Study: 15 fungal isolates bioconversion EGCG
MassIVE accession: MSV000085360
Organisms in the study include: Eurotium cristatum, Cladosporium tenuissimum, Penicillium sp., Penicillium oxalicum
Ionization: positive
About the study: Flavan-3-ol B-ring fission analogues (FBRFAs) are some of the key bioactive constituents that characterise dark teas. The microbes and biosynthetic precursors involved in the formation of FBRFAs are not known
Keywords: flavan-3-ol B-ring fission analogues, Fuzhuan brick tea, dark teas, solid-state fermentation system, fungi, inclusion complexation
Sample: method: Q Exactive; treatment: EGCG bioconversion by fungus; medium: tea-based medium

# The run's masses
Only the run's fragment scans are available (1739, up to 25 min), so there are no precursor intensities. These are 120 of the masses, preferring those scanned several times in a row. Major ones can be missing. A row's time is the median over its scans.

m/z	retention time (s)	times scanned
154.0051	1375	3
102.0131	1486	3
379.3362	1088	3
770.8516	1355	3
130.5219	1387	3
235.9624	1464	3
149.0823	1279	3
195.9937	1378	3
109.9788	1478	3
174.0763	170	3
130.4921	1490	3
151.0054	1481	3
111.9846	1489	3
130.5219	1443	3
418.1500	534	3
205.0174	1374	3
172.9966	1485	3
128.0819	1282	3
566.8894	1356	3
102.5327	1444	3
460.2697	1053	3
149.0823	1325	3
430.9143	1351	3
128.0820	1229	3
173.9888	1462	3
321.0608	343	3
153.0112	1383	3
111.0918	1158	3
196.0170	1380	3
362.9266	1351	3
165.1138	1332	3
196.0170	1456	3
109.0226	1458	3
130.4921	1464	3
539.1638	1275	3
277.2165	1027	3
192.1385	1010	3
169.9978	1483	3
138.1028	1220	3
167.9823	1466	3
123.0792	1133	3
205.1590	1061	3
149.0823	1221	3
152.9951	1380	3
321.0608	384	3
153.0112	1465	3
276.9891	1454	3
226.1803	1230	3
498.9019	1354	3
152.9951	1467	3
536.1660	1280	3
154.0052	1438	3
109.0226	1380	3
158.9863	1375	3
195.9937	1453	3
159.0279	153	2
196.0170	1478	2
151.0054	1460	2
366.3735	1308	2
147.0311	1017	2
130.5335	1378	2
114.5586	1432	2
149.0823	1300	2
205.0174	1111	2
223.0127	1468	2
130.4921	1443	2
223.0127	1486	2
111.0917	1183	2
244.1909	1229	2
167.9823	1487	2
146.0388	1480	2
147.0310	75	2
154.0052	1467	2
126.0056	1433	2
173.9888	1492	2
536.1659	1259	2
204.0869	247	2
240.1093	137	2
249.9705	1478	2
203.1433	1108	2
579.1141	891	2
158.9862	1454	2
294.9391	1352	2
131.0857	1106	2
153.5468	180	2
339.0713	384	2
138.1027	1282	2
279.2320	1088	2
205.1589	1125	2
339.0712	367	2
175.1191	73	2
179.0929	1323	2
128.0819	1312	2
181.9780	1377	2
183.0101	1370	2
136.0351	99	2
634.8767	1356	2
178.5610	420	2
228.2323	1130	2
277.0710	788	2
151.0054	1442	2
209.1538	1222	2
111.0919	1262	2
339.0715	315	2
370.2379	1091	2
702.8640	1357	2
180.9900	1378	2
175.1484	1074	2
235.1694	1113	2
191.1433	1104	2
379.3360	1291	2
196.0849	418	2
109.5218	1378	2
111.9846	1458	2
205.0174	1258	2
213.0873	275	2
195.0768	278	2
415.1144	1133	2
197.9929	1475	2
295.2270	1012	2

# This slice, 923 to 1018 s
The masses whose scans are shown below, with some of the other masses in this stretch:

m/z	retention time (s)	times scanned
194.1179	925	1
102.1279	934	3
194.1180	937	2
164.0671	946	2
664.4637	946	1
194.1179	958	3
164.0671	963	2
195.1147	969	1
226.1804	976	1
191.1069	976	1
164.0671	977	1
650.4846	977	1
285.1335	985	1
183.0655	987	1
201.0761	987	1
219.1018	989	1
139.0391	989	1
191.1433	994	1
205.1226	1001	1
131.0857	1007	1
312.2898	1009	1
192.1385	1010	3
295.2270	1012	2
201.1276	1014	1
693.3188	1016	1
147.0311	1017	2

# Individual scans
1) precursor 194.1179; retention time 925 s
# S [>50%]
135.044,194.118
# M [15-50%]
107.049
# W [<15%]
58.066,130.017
Tentatively (4-carboxyphenyl)methyl-trimethylazanium, C[N+](C)(C)Cc1ccc(C(=O)O)cc1 or a related isomer (C11H16NO2, [M]+).
Peak formulas, by exact mass: m/z 58.066 C3H8N+ | m/z 107.049 C7H7O+ (C4H9NO lost) | m/z 135.044 C8H7O2+ (C3H9N lost) | m/z 194.118 precursor
Structure candidates for C11H16NO2 [M]+, most likely first: (4-carboxyphenyl)methyl-trimethylazanium, C[N+](C)(C)Cc1ccc(C(=O)O)cc1 0.42 | (3-carboxyphenyl)methyl-trimethylazanium, C[N+](C)(C)Cc1cccc(C(=O)O)c1 0.06 | other 0.52

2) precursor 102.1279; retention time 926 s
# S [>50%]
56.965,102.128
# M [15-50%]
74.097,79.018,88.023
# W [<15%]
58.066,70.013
Best ion formula, uncertain: C6H16N+. This spectrum alone may not be enough to confirm it. Much of the strong signal is not assigned to this ion.

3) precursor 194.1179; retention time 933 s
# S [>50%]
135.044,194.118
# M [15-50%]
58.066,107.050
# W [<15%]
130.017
Tentatively (4-carboxyphenyl)methyl-trimethylazanium, C[N+](C)(C)Cc1ccc(C(=O)O)cc1 or a related isomer (C11H16NO2, [M]+).
Peak formulas, by exact mass: m/z 58.066 C3H8N+ | m/z 107.050 C7H7O+ (C4H9NO lost) | m/z 135.044 C8H7O2+ (C3H9N lost) | m/z 194.118 precursor
Structure candidates for C11H16NO2 [M]+, most likely first: (4-carboxyphenyl)methyl-trimethylazanium, C[N+](C)(C)Cc1ccc(C(=O)O)cc1 0.42 | (3-carboxyphenyl)methyl-trimethylazanium, C[N+](C)(C)Cc1cccc(C(=O)O)c1 0.06 | other 0.52

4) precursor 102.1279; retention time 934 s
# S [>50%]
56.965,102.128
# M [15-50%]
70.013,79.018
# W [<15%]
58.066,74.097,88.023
Best ion formula, uncertain: C6H16N+. This spectrum alone may not be enough to confirm it. Much of the strong signal is not assigned to this ion.

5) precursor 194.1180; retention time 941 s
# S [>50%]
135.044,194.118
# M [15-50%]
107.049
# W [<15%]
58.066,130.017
Tentatively (4-carboxyphenyl)methyl-trimethylazanium, C[N+](C)(C)Cc1ccc(C(=O)O)cc1 or a related isomer (C11H16NO2, [M]+).
Peak formulas, by exact mass: m/z 58.066 C3H8N+ | m/z 107.049 C7H7O+ (C4H9NO lost) | m/z 135.044 C8H7O2+ (C3H9N lost) | m/z 194.118 precursor
Structure candidates for C11H16NO2 [M]+, most likely first: (4-carboxyphenyl)methyl-trimethylazanium, C[N+](C)(C)Cc1ccc(C(=O)O)cc1 0.42 | (3-carboxyphenyl)methyl-trimethylazanium, C[N+](C)(C)Cc1cccc(C(=O)O)c1 0.06 | other 0.52

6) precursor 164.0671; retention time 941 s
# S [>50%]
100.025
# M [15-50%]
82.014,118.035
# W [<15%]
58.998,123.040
Reads as magnesium adduct ion (MgC6H10N3O+).

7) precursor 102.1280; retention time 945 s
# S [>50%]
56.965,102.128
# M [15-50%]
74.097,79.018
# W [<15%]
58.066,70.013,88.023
Best ion formula, uncertain: C6H16N+. This spectrum alone may not be enough to confirm it. Much of the strong signal is not assigned to this ion.

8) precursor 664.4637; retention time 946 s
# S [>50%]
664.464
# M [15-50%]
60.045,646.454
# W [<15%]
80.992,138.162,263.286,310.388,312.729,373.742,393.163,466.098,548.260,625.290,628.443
Neutral losses: H2O to 646.454, 2 H2O to 628.443. Tentative formulas, best first: C34H66NO11+ 0.73. If right, neutral C34H65NO11, [M+H]+. Under C34H66NO11+: peaks explained: 646.454 C34H64NO10+, 628.443 C34H62NO9+, 60.045 C2H6NO+. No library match.

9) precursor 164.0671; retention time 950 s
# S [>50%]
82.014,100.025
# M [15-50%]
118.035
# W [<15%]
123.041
Reads as magnesium adduct ion (MgC6H10N3O+).

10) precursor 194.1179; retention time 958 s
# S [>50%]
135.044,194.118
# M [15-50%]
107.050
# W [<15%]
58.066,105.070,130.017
Tentatively (4-carboxyphenyl)methyl-trimethylazanium, C[N+](C)(C)Cc1ccc(C(=O)O)cc1 or a related isomer (C11H16NO2, [M]+).
Peak formulas, by exact mass: m/z 58.066 C3H8N+ | m/z 105.070 C8H9+ (C3H7NO2 lost) | m/z 107.050 C7H7O+ (C4H9NO lost) | m/z 135.044 C8H7O2+ (C3H9N lost) | m/z 194.118 precursor
Structure candidates for C11H16NO2 [M]+, most likely first: (4-carboxyphenyl)methyl-trimethylazanium, C[N+](C)(C)Cc1ccc(C(=O)O)cc1 0.42 | (3-carboxyphenyl)methyl-trimethylazanium, C[N+](C)(C)Cc1cccc(C(=O)O)c1 0.06 | other 0.52

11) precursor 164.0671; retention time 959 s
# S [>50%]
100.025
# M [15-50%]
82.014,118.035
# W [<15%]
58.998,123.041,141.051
Reads as magnesium adduct ion (MgC6H10N3O+).

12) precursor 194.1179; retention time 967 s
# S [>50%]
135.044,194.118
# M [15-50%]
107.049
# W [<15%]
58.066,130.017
Tentatively (4-carboxyphenyl)methyl-trimethylazanium, C[N+](C)(C)Cc1ccc(C(=O)O)cc1 or a related isomer (C11H16NO2, [M]+).
Peak formulas, by exact mass: m/z 58.066 C3H8N+ | m/z 107.049 C7H7O+ (C4H9NO lost) | m/z 135.044 C8H7O2+ (C3H9N lost) | m/z 194.118 precursor
Structure candidates for C11H16NO2 [M]+, most likely first: (4-carboxyphenyl)methyl-trimethylazanium, C[N+](C)(C)Cc1ccc(C(=O)O)cc1 0.42 | (3-carboxyphenyl)methyl-trimethylazanium, C[N+](C)(C)Cc1cccc(C(=O)O)c1 0.06 | other 0.52

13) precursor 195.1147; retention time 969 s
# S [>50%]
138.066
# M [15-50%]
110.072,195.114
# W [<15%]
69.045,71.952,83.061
Best ion formula, uncertain: C8H20O3P+. This spectrum alone may not be enough to confirm it.

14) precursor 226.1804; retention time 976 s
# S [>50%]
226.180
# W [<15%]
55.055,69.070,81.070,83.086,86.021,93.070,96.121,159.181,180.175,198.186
The ion is C13H24NO2+.
Peak formulas, by exact mass: m/z 55.055 C4H7+ | m/z 69.070 C5H9+ | m/z 81.070 C6H9+ | m/z 83.086 C6H11+ | m/z 93.070 C7H9+ | m/z 180.175 C12H22N+ (CH2O2 lost) | m/z 198.186 C12H24NO+ (CO lost) | m/z 226.180 precursor

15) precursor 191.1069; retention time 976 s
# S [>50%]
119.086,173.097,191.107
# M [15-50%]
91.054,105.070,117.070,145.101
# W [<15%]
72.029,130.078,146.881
Likely formula C12H14O2 ([M+H]+, ion C12H15O2+).
Peak formulas, by exact mass: m/z 91.054 C7H7+ | m/z 105.070 C8H9+ (C4H6O2 lost) | m/z 117.070 C9H9+ (C3H6O2 lost) | m/z 119.086 C9H11+ (C3H4O2 lost) | m/z 130.078 C10H10+• | m/z 145.101 C11H13+ (CH2O2 lost) | m/z 173.097 C12H13O+ (H2O lost) | m/z 191.107 precursor

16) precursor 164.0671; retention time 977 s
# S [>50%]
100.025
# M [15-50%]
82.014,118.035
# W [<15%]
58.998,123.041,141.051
Reads as magnesium adduct ion (MgC6H10N3O+).

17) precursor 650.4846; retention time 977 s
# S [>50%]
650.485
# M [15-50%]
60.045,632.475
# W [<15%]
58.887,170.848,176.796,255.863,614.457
Neutral losses: H2O to 632.475. Tentative formulas, best first: C34H68NO10+ 0.81. If right, neutral C34H67NO10, [M+H]+. Under C34H68NO10+: fragment formulas: 632.475 C34H66NO9+, 60.045 C2H6NO+. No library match.

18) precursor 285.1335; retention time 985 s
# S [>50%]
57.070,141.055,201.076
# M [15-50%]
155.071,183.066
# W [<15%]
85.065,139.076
Likely formula C14H20O6 ([M+H]+, ion C14H21O6+).
Peak formulas, by exact mass: m/z 57.070 C4H9+ | m/z 85.065 C5H9O+ | m/z 139.076 C8H11O2+ | m/z 141.055 C7H9O3+ | m/z 155.071 C8H11O3+ | m/z 183.066 C9H11O4+ | m/z 201.076 C9H13O5+ (C5H8O lost)
Structure candidates for C14H20O6 [M+H]+, most likely first: Phomaligol A, CCC(C)C(=O)OC1(C)C(=O)C=C(OC)C(C)(O)C1=O 0.38 | other 0.62

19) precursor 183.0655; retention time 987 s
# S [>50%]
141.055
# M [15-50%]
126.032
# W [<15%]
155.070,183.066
The ion is C9H11O4+.
Peak formulas, by exact mass: m/z 126.032 C6H6O3+• | m/z 141.055 C7H9O3+ (C2H2O lost) | m/z 155.070 C8H11O3+ (CO lost) | m/z 183.066 precursor

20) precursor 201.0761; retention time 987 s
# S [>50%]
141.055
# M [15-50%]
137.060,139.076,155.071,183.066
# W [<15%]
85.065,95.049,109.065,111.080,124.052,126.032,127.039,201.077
The ion is C9H13O5+.
Peak formulas, by exact mass: m/z 85.065 C5H9O+ | m/z 95.049 C6H7O+ | m/z 109.065 C7H9O+ (C2H4O4 lost) | m/z 111.080 C7H11O+ (C2H2O4 lost) | m/z 127.039 C6H7O3+ (C3H6O2 lost) | m/z 137.060 C8H9O2+ (CH2O2 + H2O lost) | m/z 139.076 C8H11O2+ (CH2O3 lost) | m/z 141.055 C7H9O3+ (C2H4O2 lost) | m/z 155.071 C8H11O3+ (CH2O2 lost) | m/z 183.066 C9H11O4+ (H2O lost) | m/z 201.077 precursor

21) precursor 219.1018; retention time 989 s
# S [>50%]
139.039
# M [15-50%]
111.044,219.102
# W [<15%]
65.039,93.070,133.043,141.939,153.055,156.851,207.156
Likely formula C13H14O3 ([M+H]+, ion C13H15O3+).
Peak formulas, by exact mass: m/z 65.039 C5H5+ | m/z 93.070 C7H9+ | m/z 111.044 C6H7O2+ | m/z 139.039 C7H7O3+ (C6H8 lost) | m/z 153.055 C8H9O3+ (C5H6 lost) | m/z 219.102 precursor
Structure candidates for C13H14O3 [M+H]+, most likely first: CC=CC=CC1Cc2cc(O)cc(O)c2O1 0.20 | CC=CC=CC1Cc2cc(O)c(O)cc2O1 0.09 | CC=CC=CC1Cc2c(O)cc(O)cc2O1 0.08 | other 0.63

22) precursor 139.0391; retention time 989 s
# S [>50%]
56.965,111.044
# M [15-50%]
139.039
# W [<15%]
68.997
Best ion formula, uncertain: C7H7O3+.

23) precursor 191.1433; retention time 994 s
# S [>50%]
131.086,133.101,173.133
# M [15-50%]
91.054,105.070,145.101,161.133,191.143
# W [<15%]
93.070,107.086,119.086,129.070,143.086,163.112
The ion is C13H19O+.
Peak formulas, by exact mass: m/z 91.054 C7H7+ | m/z 93.070 C7H9+ (C6H10O lost) | m/z 105.070 C8H9+ (C5H10O lost) | m/z 107.086 C8H11+ (C5H8O lost) | m/z 119.086 C9H11+ (C4H8O lost) | m/z 129.070 C10H9+ | m/z 131.086 C10H11+ (C3H8O lost) | m/z 133.101 C10H13+ (C3H6O lost) | m/z 143.086 C11H11+ | m/z 145.101 C11H13+ (C2H6O lost) | m/z 161.133 C12H17+ (CH2O lost) | m/z 163.112 C11H15O+ (C2H4 lost) | m/z 173.133 C13H17+ (H2O lost) | m/z 191.143 precursor

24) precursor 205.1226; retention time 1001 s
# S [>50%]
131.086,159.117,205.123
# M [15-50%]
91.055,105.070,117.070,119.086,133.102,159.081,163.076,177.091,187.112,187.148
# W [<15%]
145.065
The ion is C13H17O2+.
Peak formulas, by exact mass: m/z 91.055 C7H7+ | m/z 105.070 C8H9+ | m/z 117.070 C9H9+ (C4H8O2 lost) | m/z 119.086 C9H11+ (C4H6O2 lost) | m/z 131.086 C10H11+ (C3H6O2 lost) | m/z 133.102 C10H13+ (C3H4O2 lost) | m/z 145.065 C10H9O+ (C3H8O lost) | m/z 159.081 C11H11O+ (C2H6O lost) | m/z 159.117 C12H15+ (CH2O2 lost) | m/z 163.076 C10H11O2+ (C3H6 lost) | m/z 177.091 C11H13O2+ (C2H4 lost) | m/z 187.112 C13H15O+ (H2O lost) | m/z 205.123 precursor

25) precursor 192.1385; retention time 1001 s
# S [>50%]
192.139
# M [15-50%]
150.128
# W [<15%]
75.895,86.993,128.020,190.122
Likely formula C12H17NO ([M+H]+, ion C12H18NO+).

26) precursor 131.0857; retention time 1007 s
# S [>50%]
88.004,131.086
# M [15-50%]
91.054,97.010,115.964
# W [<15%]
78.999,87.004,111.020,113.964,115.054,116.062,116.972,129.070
Best ion formula, uncertain: C10H11+.

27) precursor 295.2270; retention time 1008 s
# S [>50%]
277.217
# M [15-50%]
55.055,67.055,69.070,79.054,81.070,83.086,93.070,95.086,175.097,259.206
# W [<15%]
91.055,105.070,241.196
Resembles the [M+H-2H2O]+ spectrum of FA 18:2;O3 (m/z 293.2111); the precursor differs by +H2. That gives C18H31O3+. The link is tentative.
Peak formulas, by exact mass: m/z 55.055 C4H7+ | m/z 67.055 C5H7+ | m/z 69.070 C5H9+ | m/z 79.054 C6H7+ | m/z 81.070 C6H9+ | m/z 83.086 C6H11+ | m/z 91.055 C7H7+ | m/z 93.070 C7H9+ | m/z 95.086 C7H11+ | m/z 105.070 C8H9+ | m/z 241.196 C18H25+ (3 H2O lost) | m/z 259.206 C18H27O+ (2 H2O lost) | m/z 277.217 C18H29O2+ (H2O lost)

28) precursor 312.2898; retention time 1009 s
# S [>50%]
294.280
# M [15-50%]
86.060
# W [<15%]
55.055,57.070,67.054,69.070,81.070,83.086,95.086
A weak lead: SPB 19:2;O2, C19H37NO2, [M+H]+.
Peak formulas, by exact mass: m/z 55.055 C4H7+ | m/z 57.070 C4H9+ | m/z 67.054 C5H7+ | m/z 69.070 C5H9+ | m/z 81.070 C6H9+ | m/z 83.086 C6H11+ | m/z 86.060 C4H8NO+ | m/z 95.086 C7H11+ | m/z 294.280 C19H36NO+ (H2O lost)

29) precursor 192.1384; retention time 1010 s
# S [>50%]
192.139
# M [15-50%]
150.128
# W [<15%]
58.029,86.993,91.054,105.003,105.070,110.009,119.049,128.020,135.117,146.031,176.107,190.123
Likely formula C12H17NO ([M+H]+, ion C12H18NO+).
Peak formulas, by exact mass: m/z 58.029 C2H4NO+ | m/z 91.054 C7H7+ | m/z 105.070 C8H9+ (C4H9NO lost) | m/z 119.049 C8H7O+ (C4H11N lost) | m/z 135.117 C10H15+ (C2H3NO lost) | m/z 150.128 C10H16N+ (C2H2O lost) | m/z 176.107 C11H14NO+ (CH4 lost) | m/z 192.139 precursor
Structure candidates for C12H17NO [M+H]+, most likely first: 3-methyl-3-azatetracyclo[5.4.1.02,6.08,11]dodecan-4-one, CN1C(=O)CC2C3CC(C4CCC34)C21 0.06 | N-(2,6-Diethylphenyl)acetamide, CCc1cccc(CC)c1NC(C)=O 0.04 | DEET, CCN(CC)C(=O)c1cccc(C)c1 0.03 | other 0.87

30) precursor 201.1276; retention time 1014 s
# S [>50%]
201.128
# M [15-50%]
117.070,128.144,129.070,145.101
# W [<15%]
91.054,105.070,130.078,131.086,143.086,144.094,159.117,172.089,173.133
The ion is C14H17O+.
Peak formulas, by exact mass: m/z 91.054 C7H7+ | m/z 105.070 C8H9+ (C6H8O lost) | m/z 117.070 C9H9+ (C5H8O lost) | m/z 129.070 C10H9+ (C4H8O lost) | m/z 130.078 C10H10+• | m/z 131.086 C10H11+ (C4H6O lost) | m/z 143.086 C11H11+ (C3H6O lost) | m/z 144.094 C11H12+• | m/z 145.101 C11H13+ (C3H4O lost) | m/z 159.117 C12H15+ (C2H2O lost) | m/z 173.133 C13H17+ (CO lost) | m/z 201.128 precursor

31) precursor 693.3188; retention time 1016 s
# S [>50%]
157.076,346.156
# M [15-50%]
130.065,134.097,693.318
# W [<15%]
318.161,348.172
Likely formula C42H40N6O4 ([M+H]+, ion C42H41N6O4+). Likely class: Indoles and derivatives.
Peak formulas, by exact mass: m/z 130.065 C9H8N+ | m/z 134.097 C9H12N+ | m/z 157.076 C10H9N2+ | m/z 318.161 C20H20N3O+ | m/z 346.156 C21H20N3O2+ | m/z 348.172 C21H22N3O2+ | m/z 693.318 precursor
Structure candidates for C42H40N6O4 [M+H]+, most likely first: Ditryptophenaline, CN1C(=O)C2CC3(C45CC6C(=O)N(C)C(Cc7ccccc7)C(=O)N6C4Nc4ccccc45)c4ccccc4NC3N2C(=O)C1Cc1ccccc1 0.10 | Cc1ccccc1CC1NC(=O)C2CC3(C45CC6C(=O)NC(Cc7ccccc7C)C(=O)N6C4Nc4ccccc45)c4ccccc4NC3N2C1=O 0.05 | Cc1ccc(CC2NC(=O)C3CC4(C56CC7C(=O)NC(Cc8ccc(C)cc8)C(=O)N7C5Nc5ccccc56)c5ccccc5NC4N3C2=O)cc1 0.03 | Cc1cccc(CC2NC(=O)C3CC4(C56CC7C(=O)NC(Cc8cccc(C)c8)C(=O)N7C5Nc5ccccc56)c5ccccc5NC4N3C2=O)c1 (in silico) 0.03 | other 0.79

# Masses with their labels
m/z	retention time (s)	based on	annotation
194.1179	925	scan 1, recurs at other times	tentatively (4-carboxyphenyl)methyl-trimethylazanium or an isomer, C11H16NO2 [M]+, usually a lab contaminant (perhaps background, or a peak's tail)
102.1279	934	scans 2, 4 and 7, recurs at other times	tentatively C6H16N+ (the spectrum may be mixed) (perhaps background, or a peak's tail)
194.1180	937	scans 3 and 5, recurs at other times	tentatively (4-carboxyphenyl)methyl-trimethylazanium or an isomer, C11H16NO2 [M]+, usually a lab contaminant (perhaps background, or a peak's tail)
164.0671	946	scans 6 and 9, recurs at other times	probably a magnesium adduct ion (perhaps background, or a peak's tail)
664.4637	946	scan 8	unknown
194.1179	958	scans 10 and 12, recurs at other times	tentatively (4-carboxyphenyl)methyl-trimethylazanium or an isomer, C11H16NO2 [M]+, usually a lab contaminant (perhaps background, or a peak's tail)
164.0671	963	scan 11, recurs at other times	probably a magnesium adduct ion (perhaps background, or a peak's tail)
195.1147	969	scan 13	tentatively C8H20O3P+
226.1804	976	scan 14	C13H24NO2+
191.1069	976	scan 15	probably C12H14O2 [M+H]+
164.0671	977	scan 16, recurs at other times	probably a magnesium adduct ion (perhaps background, or a peak's tail)
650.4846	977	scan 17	unknown
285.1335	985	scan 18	probably C14H20O6 [M+H]+
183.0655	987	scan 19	C9H11O4+
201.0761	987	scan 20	C9H13O5+
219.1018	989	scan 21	probably C13H14O3 [M+H]+
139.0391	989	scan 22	tentatively C7H7O3+
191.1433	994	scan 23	C13H19O+
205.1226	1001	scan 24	C13H17O2+
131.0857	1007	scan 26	tentatively C10H11+
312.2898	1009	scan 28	tentatively SPB 19:2;O2, C19H37NO2 [M+H]+
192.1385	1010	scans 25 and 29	probably C12H17NO [M+H]+
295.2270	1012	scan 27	C18H31O3+
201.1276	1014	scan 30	C14H17O+
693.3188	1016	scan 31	probably C42H40N6O4 [M+H]+
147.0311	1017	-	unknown